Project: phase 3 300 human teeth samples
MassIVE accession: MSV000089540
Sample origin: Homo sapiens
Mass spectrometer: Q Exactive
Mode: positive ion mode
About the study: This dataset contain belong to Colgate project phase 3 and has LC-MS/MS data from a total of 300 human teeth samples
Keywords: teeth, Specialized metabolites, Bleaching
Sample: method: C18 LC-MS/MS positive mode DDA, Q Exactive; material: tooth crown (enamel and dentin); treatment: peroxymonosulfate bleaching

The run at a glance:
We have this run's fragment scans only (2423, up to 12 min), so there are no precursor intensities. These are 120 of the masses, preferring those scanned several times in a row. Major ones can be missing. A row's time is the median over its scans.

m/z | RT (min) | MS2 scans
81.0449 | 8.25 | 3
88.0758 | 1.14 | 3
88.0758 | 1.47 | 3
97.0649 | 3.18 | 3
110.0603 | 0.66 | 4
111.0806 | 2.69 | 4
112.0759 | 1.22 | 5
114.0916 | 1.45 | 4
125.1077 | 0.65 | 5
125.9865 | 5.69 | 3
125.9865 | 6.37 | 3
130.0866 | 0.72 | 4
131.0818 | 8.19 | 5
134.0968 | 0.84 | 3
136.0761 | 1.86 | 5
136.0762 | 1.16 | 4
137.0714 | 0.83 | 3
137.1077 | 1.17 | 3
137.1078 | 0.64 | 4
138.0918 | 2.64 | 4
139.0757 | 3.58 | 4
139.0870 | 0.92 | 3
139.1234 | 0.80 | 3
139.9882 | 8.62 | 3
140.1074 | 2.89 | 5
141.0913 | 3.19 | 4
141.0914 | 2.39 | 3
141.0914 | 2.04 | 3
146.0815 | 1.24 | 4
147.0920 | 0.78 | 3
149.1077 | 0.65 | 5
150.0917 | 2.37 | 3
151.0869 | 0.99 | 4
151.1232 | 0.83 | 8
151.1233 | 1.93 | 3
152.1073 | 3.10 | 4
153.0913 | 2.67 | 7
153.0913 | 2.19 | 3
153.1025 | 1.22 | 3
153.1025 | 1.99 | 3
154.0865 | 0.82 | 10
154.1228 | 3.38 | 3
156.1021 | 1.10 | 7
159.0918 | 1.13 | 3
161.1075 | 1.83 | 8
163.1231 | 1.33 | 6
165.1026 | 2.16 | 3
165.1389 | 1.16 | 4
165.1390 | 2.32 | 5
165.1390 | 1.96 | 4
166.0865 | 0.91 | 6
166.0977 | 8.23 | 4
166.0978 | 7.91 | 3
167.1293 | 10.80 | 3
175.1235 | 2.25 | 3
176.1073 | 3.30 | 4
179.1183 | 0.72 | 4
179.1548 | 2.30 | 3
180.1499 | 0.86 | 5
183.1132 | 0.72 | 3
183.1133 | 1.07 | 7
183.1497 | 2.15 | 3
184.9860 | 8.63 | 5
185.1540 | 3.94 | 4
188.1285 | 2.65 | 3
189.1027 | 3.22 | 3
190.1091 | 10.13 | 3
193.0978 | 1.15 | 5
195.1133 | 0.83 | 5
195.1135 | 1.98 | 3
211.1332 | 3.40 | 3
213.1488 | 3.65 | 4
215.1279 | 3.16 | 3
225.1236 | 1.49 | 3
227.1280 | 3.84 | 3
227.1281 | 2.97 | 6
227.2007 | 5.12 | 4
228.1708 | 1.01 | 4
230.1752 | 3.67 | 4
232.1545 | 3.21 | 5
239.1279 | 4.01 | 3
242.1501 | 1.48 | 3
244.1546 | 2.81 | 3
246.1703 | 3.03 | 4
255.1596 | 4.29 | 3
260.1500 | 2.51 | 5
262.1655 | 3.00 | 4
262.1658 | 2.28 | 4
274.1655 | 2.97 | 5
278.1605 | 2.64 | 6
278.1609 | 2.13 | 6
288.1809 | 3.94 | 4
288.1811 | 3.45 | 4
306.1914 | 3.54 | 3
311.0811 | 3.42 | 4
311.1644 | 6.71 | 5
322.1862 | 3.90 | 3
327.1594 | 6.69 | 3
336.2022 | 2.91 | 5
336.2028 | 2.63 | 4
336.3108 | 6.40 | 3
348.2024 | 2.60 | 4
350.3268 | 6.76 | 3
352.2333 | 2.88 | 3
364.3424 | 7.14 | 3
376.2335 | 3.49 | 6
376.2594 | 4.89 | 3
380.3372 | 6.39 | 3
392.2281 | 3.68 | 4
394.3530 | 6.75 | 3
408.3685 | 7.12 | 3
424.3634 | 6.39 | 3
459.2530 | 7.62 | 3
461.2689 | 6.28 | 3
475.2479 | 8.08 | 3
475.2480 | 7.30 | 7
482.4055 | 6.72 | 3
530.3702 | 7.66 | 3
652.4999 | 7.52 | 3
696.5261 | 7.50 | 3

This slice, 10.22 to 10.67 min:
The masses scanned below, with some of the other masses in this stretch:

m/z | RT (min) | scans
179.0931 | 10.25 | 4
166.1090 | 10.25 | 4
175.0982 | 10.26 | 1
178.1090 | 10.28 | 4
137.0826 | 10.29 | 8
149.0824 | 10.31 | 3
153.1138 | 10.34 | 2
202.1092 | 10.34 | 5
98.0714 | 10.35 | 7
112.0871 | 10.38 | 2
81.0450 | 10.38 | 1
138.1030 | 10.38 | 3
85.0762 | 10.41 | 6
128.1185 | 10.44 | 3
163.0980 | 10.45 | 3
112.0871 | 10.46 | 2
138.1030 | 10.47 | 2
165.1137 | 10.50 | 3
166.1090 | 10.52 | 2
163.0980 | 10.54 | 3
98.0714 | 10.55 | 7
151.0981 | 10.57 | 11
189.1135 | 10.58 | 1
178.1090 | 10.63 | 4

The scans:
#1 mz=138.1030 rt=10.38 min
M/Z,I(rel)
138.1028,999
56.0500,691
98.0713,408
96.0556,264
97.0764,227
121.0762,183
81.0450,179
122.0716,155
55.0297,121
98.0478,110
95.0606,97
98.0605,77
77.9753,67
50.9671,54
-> Composition C7H12N3+; not identified further. Estimated probability 0.99.
Annotated peaks: 55.0297 = C2H3N2+ (loss of C5H9N); 56.0500 = C3H6N+ (loss of C4H6N2); 81.0450 = C4H5N2+ (loss of C3H7N); 95.0606 = C5H7N2+ (loss of C2H5N); 96.0556 = C4H6N3+ (loss of C3H6); 97.0764 = C5H9N2+ (loss of C2H3N); 98.0713 = C4H8N3+ (loss of C3H4); 121.0762 = C7H9N2+ (loss of NH3); 122.0716 = C6H8N3+ (loss of CH4); 138.1028 = C7H12N3+ (precursor)

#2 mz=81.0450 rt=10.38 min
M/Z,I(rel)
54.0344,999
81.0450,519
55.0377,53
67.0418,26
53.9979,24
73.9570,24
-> Composition C4H5N2+; not identified further. May be an in-source fragment. Estimated probability 1.00.
Annotated peaks: 54.0344 = C3H4N+ (loss of HCN); 81.0450 = C4H5N2+ (precursor)

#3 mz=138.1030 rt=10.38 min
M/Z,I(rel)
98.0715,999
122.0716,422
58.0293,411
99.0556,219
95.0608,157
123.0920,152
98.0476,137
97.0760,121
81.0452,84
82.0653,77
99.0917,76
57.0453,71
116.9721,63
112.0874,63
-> Composition C7H12N3+; not identified further. Estimated probability 0.99.
Annotated peaks: 57.0453 = C2H5N2+ (loss of C5H7N); 81.0452 = C4H5N2+ (loss of C3H7N); 82.0653 = C5H8N+ (loss of C2H4N2); 95.0608 = C5H7N2+ (loss of C2H5N); 97.0760 = C5H9N2+ (loss of C2H3N); 98.0715 = C4H8N3+ (loss of C3H4); 99.0917 = C5H11N2+ (loss of C2HN); 112.0874 = C5H10N3+ (loss of C2H2); 122.0716 = C6H8N3+ (loss of CH4)

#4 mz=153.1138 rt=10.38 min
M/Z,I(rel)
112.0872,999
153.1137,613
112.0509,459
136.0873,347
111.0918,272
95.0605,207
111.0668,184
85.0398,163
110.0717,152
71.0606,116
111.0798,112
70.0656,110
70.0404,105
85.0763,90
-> Composition C7H13N4+; not identified further. Estimated probability 0.99.
Annotated peaks: 70.0656 = C4H8N+ (loss of C3H5N3); 71.0606 = C3H7N2+ (loss of C4H6N2); 85.0763 = C4H9N2+ (loss of C3H4N2); 95.0605 = C5H7N2+ (loss of C2H6N2); 110.0717 = C5H8N3+ (loss of C2H5N); 111.0668 = C4H7N4+ (loss of C3H6); 111.0918 = C6H11N2+ (loss of CH2N2); 112.0872 = C5H10N3+ (loss of C2H3N); 136.0873 = C7H10N3+ (loss of NH3); 153.1137 = C7H13N4+ (precursor)

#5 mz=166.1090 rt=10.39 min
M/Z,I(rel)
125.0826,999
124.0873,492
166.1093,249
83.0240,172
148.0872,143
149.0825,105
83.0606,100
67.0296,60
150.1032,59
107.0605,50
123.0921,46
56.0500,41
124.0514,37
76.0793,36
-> Composition C7H12N5+; not identified further. Estimated probability 1.00.
Annotated peaks: 56.0500 = C3H6N+ (loss of C4H6N4); 67.0296 = C3H3N2+ (loss of C4H9N3); 83.0606 = C4H7N2+ (loss of C3H5N3); 107.0605 = C6H7N2+ (loss of CH5N3); 124.0873 = C6H10N3+ (loss of CH2N2); 125.0826 = C5H9N4+ (loss of C2H3N); 149.0825 = C7H9N4+ (loss of NH3); 166.1093 = C7H12N5+ (precursor)

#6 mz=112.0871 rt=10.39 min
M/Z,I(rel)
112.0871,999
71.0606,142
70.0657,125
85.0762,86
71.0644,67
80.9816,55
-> Composition C5H10N3+; not identified further. Estimated probability 1.00.
Annotated peaks: 70.0657 = C4H8N+ (loss of CH2N2); 71.0606 = C3H7N2+ (loss of C2H3N); 85.0762 = C4H9N2+ (loss of HCN); 112.0871 = C5H10N3+ (precursor)

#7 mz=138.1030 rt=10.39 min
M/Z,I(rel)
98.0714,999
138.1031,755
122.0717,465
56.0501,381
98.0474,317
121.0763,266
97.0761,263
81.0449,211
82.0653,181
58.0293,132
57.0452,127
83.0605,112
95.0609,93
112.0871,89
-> Composition C7H12N3+; not identified further. Estimated probability 1.00.
Annotated peaks: 56.0501 = C3H6N+ (loss of C4H6N2); 57.0452 = C2H5N2+ (loss of C5H7N); 81.0449 = C4H5N2+ (loss of C3H7N); 82.0653 = C5H8N+ (loss of C2H4N2); 83.0605 = C4H7N2+ (loss of C3H5N); 95.0609 = C5H7N2+ (loss of C2H5N); 97.0761 = C5H9N2+ (loss of C2H3N); 98.0714 = C4H8N3+ (loss of C3H4); 112.0871 = C5H10N3+ (loss of C2H2); 121.0763 = C7H9N2+ (loss of NH3); 122.0717 = C6H8N3+ (loss of CH4); 138.1031 = C7H12N3+ (precursor)

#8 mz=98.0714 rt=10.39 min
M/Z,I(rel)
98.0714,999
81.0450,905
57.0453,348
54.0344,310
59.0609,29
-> Composition C4H8N3+; not identified further. Estimated probability 1.00.
Annotated peaks: 54.0344 = C3H4N+ (loss of CH4N2); 57.0453 = C2H5N2+ (loss of C2H3N); 81.0450 = C4H5N2+ (loss of NH3); 98.0714 = C4H8N3+ (precursor)

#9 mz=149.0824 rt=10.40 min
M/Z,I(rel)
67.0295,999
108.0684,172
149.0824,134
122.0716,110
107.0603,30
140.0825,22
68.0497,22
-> Composition C7H9N4+; not identified further. Estimated probability 1.00.
Annotated peaks: 67.0295 = C3H3N2+ (loss of C4H6N2); 108.0684 = C6H8N2+•; 122.0716 = C6H8N3+ (loss of HCN); 149.0824 = C7H9N4+ (precursor)

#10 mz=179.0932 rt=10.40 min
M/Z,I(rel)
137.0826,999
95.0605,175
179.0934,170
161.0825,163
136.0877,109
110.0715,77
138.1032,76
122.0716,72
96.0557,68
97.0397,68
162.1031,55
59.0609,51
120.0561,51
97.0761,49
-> Composition C8H11N4O+; not identified further. Estimated probability 1.00.
Annotated peaks: 59.0609 = C2H7N2+ (loss of C6H4N2O); 95.0605 = C5H7N2+ (loss of C3H4N2O); 96.0557 = C4H6N3+ (loss of C4H5NO); 97.0397 = C4H5N2O+ (loss of C4H6N2); 97.0761 = C5H9N2+ (loss of C3H2N2O); 110.0715 = C5H8N3+ (loss of C3H3NO); 120.0561 = C6H6N3+ (loss of C2H5NO); 122.0716 = C6H8N3+ (loss of C2H3NO); 136.0877 = C7H10N3+ (loss of HNCO); 137.0826 = C6H9N4+ (loss of C2H2O); 161.0825 = C8H9N4+ (loss of H2O); 179.0934 = C8H11N4O+ (precursor)

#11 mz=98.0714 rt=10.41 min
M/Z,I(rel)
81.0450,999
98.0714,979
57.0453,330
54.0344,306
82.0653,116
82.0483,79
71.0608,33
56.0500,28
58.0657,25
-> Composition C4H8N3+; not identified further. Estimated probability 1.00.
Annotated peaks: 54.0344 = C3H4N+ (loss of CH4N2); 57.0453 = C2H5N2+ (loss of C2H3N); 81.0450 = C4H5N2+ (loss of NH3); 98.0714 = C4H8N3+ (precursor)

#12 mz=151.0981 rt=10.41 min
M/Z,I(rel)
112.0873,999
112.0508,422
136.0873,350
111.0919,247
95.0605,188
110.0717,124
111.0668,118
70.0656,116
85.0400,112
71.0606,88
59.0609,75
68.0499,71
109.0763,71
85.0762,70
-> Composition C7H11N4+; not identified further. Estimated probability 0.98.
Annotated peaks: 59.0609 = C2H7N2+ (loss of C5H4N2); 68.0499 = C4H6N+ (loss of C3H5N3); 70.0656 = C4H8N+ (loss of C3H3N3); 71.0606 = C3H7N2+ (loss of C4H4N2); 85.0762 = C4H9N2+ (loss of C3H2N2); 95.0605 = C5H7N2+ (loss of C2H4N2); 109.0763 = C6H9N2+ (loss of CH2N2); 110.0717 = C5H8N3+ (loss of C2H3N); 111.0668 = C4H7N4+ (loss of C3H4); 111.0919 = C6H11N2+ (loss of CN2); 112.0873 = C5H10N3+ (loss of C2HN)

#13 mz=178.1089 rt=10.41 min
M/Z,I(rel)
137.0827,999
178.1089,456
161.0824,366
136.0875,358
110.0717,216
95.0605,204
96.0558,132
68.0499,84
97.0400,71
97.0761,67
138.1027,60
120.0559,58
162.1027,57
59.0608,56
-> Composition C8H12N5+; not identified further. Estimated probability 1.00.
Annotated peaks: 59.0608 = C2H7N2+ (loss of C6H5N3); 68.0499 = C4H6N+ (loss of C4H6N4); 95.0605 = C5H7N2+ (loss of C3H5N3); 96.0558 = C4H6N3+ (loss of C4H6N2); 97.0761 = C5H9N2+ (loss of C3H3N3); 110.0717 = C5H8N3+ (loss of C3H4N2); 120.0559 = C6H6N3+ (loss of C2H6N2); 136.0875 = C7H10N3+ (loss of CH2N2); 137.0827 = C6H9N4+ (loss of C2H3N); 138.1027 = C7H12N3+ (loss of CN2); 161.0824 = C8H9N4+ (loss of NH3); 178.1089 = C8H12N5+ (precursor)

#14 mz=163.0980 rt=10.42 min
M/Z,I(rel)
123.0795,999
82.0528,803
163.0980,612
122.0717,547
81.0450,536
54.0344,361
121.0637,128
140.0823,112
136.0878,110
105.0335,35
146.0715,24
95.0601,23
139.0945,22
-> Composition C8H11N4+; not identified further. Estimated probability 1.00.
Annotated peaks: 54.0344 = C3H4N+ (loss of C5H7N3); 81.0450 = C4H5N2+ (loss of C4H6N2); 121.0637 = C6H7N3+•; 122.0717 = C6H8N3+ (loss of C2H3N); 123.0795 = C6H9N3+•; 136.0878 = C7H10N3+ (loss of HCN); 163.0980 = C8H11N4+ (precursor)

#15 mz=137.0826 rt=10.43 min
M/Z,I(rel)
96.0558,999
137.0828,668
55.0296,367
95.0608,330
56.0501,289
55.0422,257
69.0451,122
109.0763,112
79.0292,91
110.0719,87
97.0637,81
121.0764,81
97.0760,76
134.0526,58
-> Composition C6H9N4+; not identified further. Estimated probability 0.99.
Annotated peaks: 55.0296 = C2H3N2+ (loss of C4H6N2); 56.0501 = C3H6N+ (loss of C3H3N3); 69.0451 = C3H5N2+ (loss of C3H4N2); 79.0292 = C4H3N2+ (loss of C2H6N2); 95.0608 = C5H7N2+ (loss of CH2N2); 96.0558 = C4H6N3+ (loss of C2H3N); 97.0760 = C5H9N2+ (loss of CN2); 110.0719 = C5H8N3+ (loss of HCN); 137.0828 = C6H9N4+ (precursor)

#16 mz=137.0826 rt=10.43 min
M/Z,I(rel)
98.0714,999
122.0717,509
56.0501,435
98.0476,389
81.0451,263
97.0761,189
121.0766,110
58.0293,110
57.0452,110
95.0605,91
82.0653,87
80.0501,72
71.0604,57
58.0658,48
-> Composition C6H9N4+; not identified further. Estimated probability 0.99.
Annotated peaks: 56.0501 = C3H6N+ (loss of C3H3N3); 57.0452 = C2H5N2+ (loss of C4H4N2); 71.0604 = C3H7N2+ (loss of C3H2N2); 80.0501 = C5H6N+ (loss of CH3N3); 81.0451 = C4H5N2+ (loss of C2H4N2); 82.0653 = C5H8N+ (loss of CHN3); 95.0605 = C5H7N2+ (loss of CH2N2); 97.0761 = C5H9N2+ (loss of CN2); 98.0714 = C4H8N3+ (loss of C2HN)

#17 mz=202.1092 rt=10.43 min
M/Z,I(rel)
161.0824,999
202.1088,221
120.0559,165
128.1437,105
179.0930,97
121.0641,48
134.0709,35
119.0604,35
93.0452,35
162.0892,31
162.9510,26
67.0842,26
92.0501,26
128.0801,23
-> Composition C10H12N5+; not identified further. Estimated probability 1.00.
Annotated peaks: 120.0559 = C6H6N3+ (loss of C4H6N2); 161.0824 = C8H9N4+ (loss of C2H3N); 202.1088 = C10H12N5+ (precursor)

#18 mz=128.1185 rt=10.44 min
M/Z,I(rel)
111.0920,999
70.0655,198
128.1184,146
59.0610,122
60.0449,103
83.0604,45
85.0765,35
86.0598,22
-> Composition C6H14N3+; not identified further. Estimated probability 1.00.
Possible structures for C6H13N3 [M+H]+ (probability): 2-(2-methyl-4,5-dihydroimidazol-1-yl)ethanamine, CC1=NCCN1CCN 0.10; none of these 0.90
Annotated peaks: 59.0610 = C2H7N2+ (loss of C4H7N); 70.0655 = C4H8N+ (loss of C2H6N2); 83.0604 = C4H7N2+ (loss of C2H7N); 111.0920 = C6H11N2+ (loss of NH3); 128.1184 = C6H14N3+ (precursor)

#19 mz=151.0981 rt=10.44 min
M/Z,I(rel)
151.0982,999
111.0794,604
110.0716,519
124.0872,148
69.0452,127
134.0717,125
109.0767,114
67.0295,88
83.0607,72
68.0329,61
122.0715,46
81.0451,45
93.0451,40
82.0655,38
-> Composition C7H11N4+; not identified further. Estimated probability 0.99.
Annotated peaks: 67.0295 = C3H3N2+ (loss of C4H8N2); 69.0452 = C3H5N2+ (loss of C4H6N2); 81.0451 = C4H5N2+ (loss of C3H6N2); 82.0655 = C5H8N+ (loss of C2H3N3); 83.0607 = C4H7N2+ (loss of C3H4N2); 93.0451 = C5H5N2+ (loss of C2H6N2); 109.0767 = C6H9N2+ (loss of CH2N2); 110.0716 = C5H8N3+ (loss of C2H3N); 122.0715 = C6H8N3+ (loss of CH3N); 124.0872 = C6H10N3+ (loss of HCN); 134.0717 = C7H8N3+ (loss of NH3); 151.0982 = C7H11N4+ (precursor)

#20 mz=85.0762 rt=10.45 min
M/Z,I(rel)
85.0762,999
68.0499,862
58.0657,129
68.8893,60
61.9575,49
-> Ion C4H9N2+, likely [M+H]+ of C4H8N2; structure open. Estimated probability 0.93.
Annotated peaks: 58.0657 = C3H8N+ (loss of HCN); 68.0499 = C4H6N+ (loss of NH3); 85.0762 = C4H9N2+ (precursor)

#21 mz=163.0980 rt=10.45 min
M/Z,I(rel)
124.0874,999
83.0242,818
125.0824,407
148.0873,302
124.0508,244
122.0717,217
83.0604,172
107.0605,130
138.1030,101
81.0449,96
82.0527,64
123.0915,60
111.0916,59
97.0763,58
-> Composition C8H11N4+; not identified further. Estimated probability 0.98.
Annotated peaks: 81.0449 = C4H5N2+ (loss of C4H6N2); 83.0604 = C4H7N2+ (loss of C4H4N2); 97.0763 = C5H9N2+ (loss of C3H2N2); 107.0605 = C6H7N2+ (loss of C2H4N2); 122.0717 = C6H8N3+ (loss of C2H3N); 123.0915 = C7H11N2+ (loss of CN2); 124.0874 = C6H10N3+ (loss of C2HN); 125.0824 = C5H9N4+ (loss of C3H2)

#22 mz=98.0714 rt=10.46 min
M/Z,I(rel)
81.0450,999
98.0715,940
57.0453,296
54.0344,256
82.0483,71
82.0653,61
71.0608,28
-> Composition C4H8N3+; not identified further. Estimated probability 1.00.
Annotated peaks: 54.0344 = C3H4N+ (loss of CH4N2); 57.0453 = C2H5N2+ (loss of C2H3N); 81.0450 = C4H5N2+ (loss of NH3); 98.0715 = C4H8N3+ (precursor)

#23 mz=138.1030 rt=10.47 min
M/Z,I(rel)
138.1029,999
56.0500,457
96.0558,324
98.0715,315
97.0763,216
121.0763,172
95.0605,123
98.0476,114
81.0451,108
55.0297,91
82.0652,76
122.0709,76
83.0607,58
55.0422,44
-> Composition C7H12N3+; not identified further. Estimated probability 0.99.
Annotated peaks: 55.0297 = C2H3N2+ (loss of C5H9N); 56.0500 = C3H6N+ (loss of C4H6N2); 81.0451 = C4H5N2+ (loss of C3H7N); 82.0652 = C5H8N+ (loss of C2H4N2); 83.0607 = C4H7N2+ (loss of C3H5N); 95.0605 = C5H7N2+ (loss of C2H5N); 96.0558 = C4H6N3+ (loss of C3H6); 97.0763 = C5H9N2+ (loss of C2H3N); 98.0715 = C4H8N3+ (loss of C3H4); 121.0763 = C7H9N2+ (loss of NH3); 122.0709 = C6H8N3+ (loss of CH4); 138.1029 = C7H12N3+ (precursor)

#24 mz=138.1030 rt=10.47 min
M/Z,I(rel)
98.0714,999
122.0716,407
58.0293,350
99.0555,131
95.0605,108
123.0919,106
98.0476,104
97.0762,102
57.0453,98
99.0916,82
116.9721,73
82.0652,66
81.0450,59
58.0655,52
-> Composition C7H12N3+; not identified further. Estimated probability 0.99.
Annotated peaks: 57.0453 = C2H5N2+ (loss of C5H7N); 58.0655 = C3H8N+ (loss of C4H4N2); 81.0450 = C4H5N2+ (loss of C3H7N); 82.0652 = C5H8N+ (loss of C2H4N2); 95.0605 = C5H7N2+ (loss of C2H5N); 97.0762 = C5H9N2+ (loss of C2H3N); 98.0714 = C4H8N3+ (loss of C3H4); 99.0916 = C5H11N2+ (loss of C2HN); 122.0716 = C6H8N3+ (loss of CH4)

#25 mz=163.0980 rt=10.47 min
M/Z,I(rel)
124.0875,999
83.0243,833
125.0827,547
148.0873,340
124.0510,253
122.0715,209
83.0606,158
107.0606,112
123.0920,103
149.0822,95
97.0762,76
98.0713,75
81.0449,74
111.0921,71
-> Composition C8H11N4+; not identified further. Estimated probability 0.98.
Annotated peaks: 81.0449 = C4H5N2+ (loss of C4H6N2); 83.0606 = C4H7N2+ (loss of C4H4N2); 97.0762 = C5H9N2+ (loss of C3H2N2); 98.0713 = C4H8N3+ (loss of C4H3N); 107.0606 = C6H7N2+ (loss of C2H4N2); 122.0715 = C6H8N3+ (loss of C2H3N); 123.0920 = C7H11N2+ (loss of CN2); 124.0875 = C6H10N3+ (loss of C2HN); 125.0827 = C5H9N4+ (loss of C3H2); 149.0822 = C7H9N4+ (loss of CH2)

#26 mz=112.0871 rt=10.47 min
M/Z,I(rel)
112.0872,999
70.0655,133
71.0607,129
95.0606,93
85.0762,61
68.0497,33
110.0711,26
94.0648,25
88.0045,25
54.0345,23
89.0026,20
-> Composition C5H10N3+; not identified further. Estimated probability 1.00.
Annotated peaks: 54.0345 = C3H4N+ (loss of C2H6N2); 68.0497 = C4H6N+ (loss of CH4N2); 70.0655 = C4H8N+ (loss of CH2N2); 71.0607 = C3H7N2+ (loss of C2H3N); 85.0762 = C4H9N2+ (loss of HCN); 95.0606 = C5H7N2+ (loss of NH3); 112.0872 = C5H10N3+ (precursor)

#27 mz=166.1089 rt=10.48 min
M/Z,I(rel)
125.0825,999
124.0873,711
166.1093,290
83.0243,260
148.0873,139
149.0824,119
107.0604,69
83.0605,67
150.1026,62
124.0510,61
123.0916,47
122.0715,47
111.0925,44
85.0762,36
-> Composition C7H12N5+; not identified further. Estimated probability 1.00.
Annotated peaks: 83.0605 = C4H7N2+ (loss of C3H5N3); 107.0604 = C6H7N2+ (loss of CH5N3); 111.0925 = C6H11N2+ (loss of CHN3); 122.0715 = C6H8N3+ (loss of CH4N2); 124.0873 = C6H10N3+ (loss of CH2N2); 125.0825 = C5H9N4+ (loss of C2H3N); 149.0824 = C7H9N4+ (loss of NH3); 166.1093 = C7H12N5+ (precursor)

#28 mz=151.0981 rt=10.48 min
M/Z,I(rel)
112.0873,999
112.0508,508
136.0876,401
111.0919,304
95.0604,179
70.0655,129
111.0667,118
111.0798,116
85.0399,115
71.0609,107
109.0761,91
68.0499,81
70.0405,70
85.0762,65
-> Composition C7H11N4+; not identified further. Estimated probability 0.98.
Annotated peaks: 68.0499 = C4H6N+ (loss of C3H5N3); 70.0655 = C4H8N+ (loss of C3H3N3); 71.0609 = C3H7N2+ (loss of C4H4N2); 85.0762 = C4H9N2+ (loss of C3H2N2); 95.0604 = C5H7N2+ (loss of C2H4N2); 109.0761 = C6H9N2+ (loss of CH2N2); 111.0667 = C4H7N4+ (loss of C3H4); 111.0919 = C6H11N2+ (loss of CN2); 112.0873 = C5H10N3+ (loss of C2HN)

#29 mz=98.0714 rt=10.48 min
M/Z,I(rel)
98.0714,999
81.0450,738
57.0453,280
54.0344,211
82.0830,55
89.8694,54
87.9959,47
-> Composition C4H8N3+; not identified further. Estimated probability 1.00.
Annotated peaks: 54.0344 = C3H4N+ (loss of CH4N2); 57.0453 = C2H5N2+ (loss of C2H3N); 81.0450 = C4H5N2+ (loss of NH3); 98.0714 = C4H8N3+ (precursor)

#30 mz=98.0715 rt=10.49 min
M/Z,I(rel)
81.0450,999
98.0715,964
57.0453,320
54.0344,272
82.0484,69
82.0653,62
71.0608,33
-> Composition C4H8N3+; not identified further. Estimated probability 1.00.
Annotated peaks: 54.0344 = C3H4N+ (loss of CH4N2); 57.0453 = C2H5N2+ (loss of C2H3N); 81.0450 = C4H5N2+ (loss of NH3); 98.0715 = C4H8N3+ (precursor)

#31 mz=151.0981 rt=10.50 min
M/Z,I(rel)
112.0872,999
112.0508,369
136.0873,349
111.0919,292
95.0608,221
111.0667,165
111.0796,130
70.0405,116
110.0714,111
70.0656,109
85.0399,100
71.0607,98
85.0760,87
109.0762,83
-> Composition C7H11N4+; not identified further. Estimated probability 0.98.
Annotated peaks: 70.0656 = C4H8N+ (loss of C3H3N3); 71.0607 = C3H7N2+ (loss of C4H4N2); 85.0760 = C4H9N2+ (loss of C3H2N2); 95.0608 = C5H7N2+ (loss of C2H4N2); 109.0762 = C6H9N2+ (loss of CH2N2); 110.0714 = C5H8N3+ (loss of C2H3N); 111.0667 = C4H7N4+ (loss of C3H4); 111.0919 = C6H11N2+ (loss of CN2); 112.0872 = C5H10N3+ (loss of C2HN)

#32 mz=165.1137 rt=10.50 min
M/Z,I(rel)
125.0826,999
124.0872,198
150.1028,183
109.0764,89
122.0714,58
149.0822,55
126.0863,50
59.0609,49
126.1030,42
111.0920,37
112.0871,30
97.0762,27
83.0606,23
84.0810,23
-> Composition C8H13N4+; not identified further. Estimated probability 0.95.
Annotated peaks: 59.0609 = C2H7N2+ (loss of C6H6N2); 109.0764 = C6H9N2+ (loss of C2H4N2); 122.0714 = C6H8N3+ (loss of C2H5N); 124.0872 = C6H10N3+ (loss of C2H3N); 125.0826 = C5H9N4+ (loss of C3H4); 126.1030 = C6H12N3+ (loss of C2HN); 149.0822 = C7H9N4+ (loss of CH4)

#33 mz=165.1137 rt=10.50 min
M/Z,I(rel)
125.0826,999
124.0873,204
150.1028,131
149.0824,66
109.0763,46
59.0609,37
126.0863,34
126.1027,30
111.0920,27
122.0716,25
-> Composition C8H13N4+; not identified further. Estimated probability 0.95.
Annotated peaks: 109.0763 = C6H9N2+ (loss of C2H4N2); 124.0873 = C6H10N3+ (loss of C2H3N); 125.0826 = C5H9N4+ (loss of C3H4); 149.0824 = C7H9N4+ (loss of CH4)

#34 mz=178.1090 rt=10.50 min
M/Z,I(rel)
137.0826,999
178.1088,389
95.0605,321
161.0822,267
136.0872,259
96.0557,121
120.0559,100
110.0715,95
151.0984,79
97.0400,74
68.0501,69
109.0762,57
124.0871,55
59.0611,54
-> Composition C8H12N5+; not identified further. Estimated probability 1.00.
Annotated peaks: 59.0611 = C2H7N2+ (loss of C6H5N3); 68.0501 = C4H6N+ (loss of C4H6N4); 95.0605 = C5H7N2+ (loss of C3H5N3); 96.0557 = C4H6N3+ (loss of C4H6N2); 109.0762 = C6H9N2+ (loss of C2H3N3); 110.0715 = C5H8N3+ (loss of C3H4N2); 120.0559 = C6H6N3+ (loss of C2H6N2); 124.0871 = C6H10N3+ (loss of C2H2N2); 136.0872 = C7H10N3+ (loss of CH2N2); 137.0826 = C6H9N4+ (loss of C2H3N); 151.0984 = C7H11N4+ (loss of HCN); 161.0822 = C8H9N4+ (loss of NH3); 178.1088 = C8H12N5+ (precursor)

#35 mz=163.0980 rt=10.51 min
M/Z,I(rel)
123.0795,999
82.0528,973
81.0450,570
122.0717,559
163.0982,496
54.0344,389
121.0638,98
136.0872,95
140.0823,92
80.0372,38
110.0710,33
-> Composition C8H11N4+; not identified further. Estimated probability 1.00.
Annotated peaks: 54.0344 = C3H4N+ (loss of C5H7N3); 81.0450 = C4H5N2+ (loss of C4H6N2); 122.0717 = C6H8N3+ (loss of C2H3N); 123.0795 = C6H9N3+•; 136.0872 = C7H10N3+ (loss of HCN); 163.0982 = C8H11N4+ (precursor)

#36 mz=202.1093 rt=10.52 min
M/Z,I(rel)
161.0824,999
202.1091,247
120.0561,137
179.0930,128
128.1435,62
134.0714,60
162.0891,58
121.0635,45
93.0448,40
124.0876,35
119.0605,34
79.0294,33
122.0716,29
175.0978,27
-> Composition C10H12N5+; not identified further. Estimated probability 1.00.
Annotated peaks: 93.0448 = C5H5N2+ (loss of C5H7N3); 120.0561 = C6H6N3+ (loss of C4H6N2); 134.0714 = C7H8N3+ (loss of C3H4N2); 161.0824 = C8H9N4+ (loss of C2H3N); 202.1091 = C10H12N5+ (precursor)

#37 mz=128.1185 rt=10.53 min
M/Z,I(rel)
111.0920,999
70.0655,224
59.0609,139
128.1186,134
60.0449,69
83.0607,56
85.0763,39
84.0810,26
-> Composition C6H14N3+; not identified further. Estimated probability 1.00.
Possible structures for C6H13N3 [M+H]+ (probability): 2-(2-methyl-4,5-dihydroimidazol-1-yl)ethanamine, CC1=NCCN1CCN 0.10; none of these 0.90
Annotated peaks: 59.0609 = C2H7N2+ (loss of C4H7N); 70.0655 = C4H8N+ (loss of C2H6N2); 83.0607 = C4H7N2+ (loss of C2H7N); 111.0920 = C6H11N2+ (loss of NH3); 128.1186 = C6H14N3+ (precursor)

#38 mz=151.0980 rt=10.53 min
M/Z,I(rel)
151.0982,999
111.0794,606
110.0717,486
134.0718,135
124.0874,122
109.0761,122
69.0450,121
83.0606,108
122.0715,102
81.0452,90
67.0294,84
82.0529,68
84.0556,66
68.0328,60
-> Composition C7H11N4+; not identified further. Estimated probability 0.99.
Annotated peaks: 67.0294 = C3H3N2+ (loss of C4H8N2); 69.0450 = C3H5N2+ (loss of C4H6N2); 81.0452 = C4H5N2+ (loss of C3H6N2); 83.0606 = C4H7N2+ (loss of C3H4N2); 84.0556 = C3H6N3+ (loss of C4H5N); 109.0761 = C6H9N2+ (loss of CH2N2); 110.0717 = C5H8N3+ (loss of C2H3N); 122.0715 = C6H8N3+ (loss of CH3N); 124.0874 = C6H10N3+ (loss of HCN); 134.0718 = C7H8N3+ (loss of NH3); 151.0982 = C7H11N4+ (precursor)

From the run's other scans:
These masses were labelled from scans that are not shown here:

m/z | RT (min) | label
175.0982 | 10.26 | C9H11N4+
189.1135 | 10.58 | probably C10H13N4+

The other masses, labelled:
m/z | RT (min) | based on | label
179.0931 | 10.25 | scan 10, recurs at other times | C8H11N4O+ (perhaps background, or a peak's tail)
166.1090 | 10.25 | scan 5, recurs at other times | C7H12N5+ (perhaps background, or a peak's tail)
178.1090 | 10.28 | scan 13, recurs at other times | C8H12N5+ (perhaps background, or a peak's tail)
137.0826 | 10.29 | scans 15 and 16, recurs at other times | C6H9N4+ (perhaps background, or a peak's tail)
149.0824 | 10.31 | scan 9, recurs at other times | C7H9N4+ (perhaps background, or a peak's tail)
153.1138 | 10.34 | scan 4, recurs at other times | C7H13N4+ (perhaps background, or a peak's tail)
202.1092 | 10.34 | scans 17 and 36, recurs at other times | C10H12N5+ (perhaps background, or a peak's tail)
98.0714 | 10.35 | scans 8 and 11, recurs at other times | C4H8N3+ (perhaps background, or a peak's tail)
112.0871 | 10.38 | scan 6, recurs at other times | C5H10N3+ (perhaps background, or a peak's tail)
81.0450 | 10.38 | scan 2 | C4H5N2+
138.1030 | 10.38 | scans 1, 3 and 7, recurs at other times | C7H12N3+ (perhaps background, or a peak's tail)
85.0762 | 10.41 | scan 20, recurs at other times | probably C4H8N2 [M+H]+ (perhaps background, or a peak's tail)
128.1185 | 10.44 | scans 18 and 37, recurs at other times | C6H14N3+ (perhaps background, or a peak's tail)
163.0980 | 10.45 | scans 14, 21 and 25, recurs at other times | C8H11N4+ (perhaps background, or a peak's tail)
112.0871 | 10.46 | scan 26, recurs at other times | C5H10N3+ (perhaps background, or a peak's tail)
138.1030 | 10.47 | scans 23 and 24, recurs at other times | C7H12N3+ (perhaps background, or a peak's tail)
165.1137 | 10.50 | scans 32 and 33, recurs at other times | C8H13N4+ (perhaps background, or a peak's tail)
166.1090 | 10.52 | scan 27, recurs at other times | C7H12N5+ (perhaps background, or a peak's tail)
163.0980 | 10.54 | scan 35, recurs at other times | C8H11N4+ (perhaps background, or a peak's tail)
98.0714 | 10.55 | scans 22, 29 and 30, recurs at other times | C4H8N3+ (perhaps background, or a peak's tail)
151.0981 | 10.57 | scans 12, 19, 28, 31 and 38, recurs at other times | C7H11N4+ (perhaps background, or a peak's tail)
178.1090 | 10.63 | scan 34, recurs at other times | C8H12N5+ (perhaps background, or a peak's tail)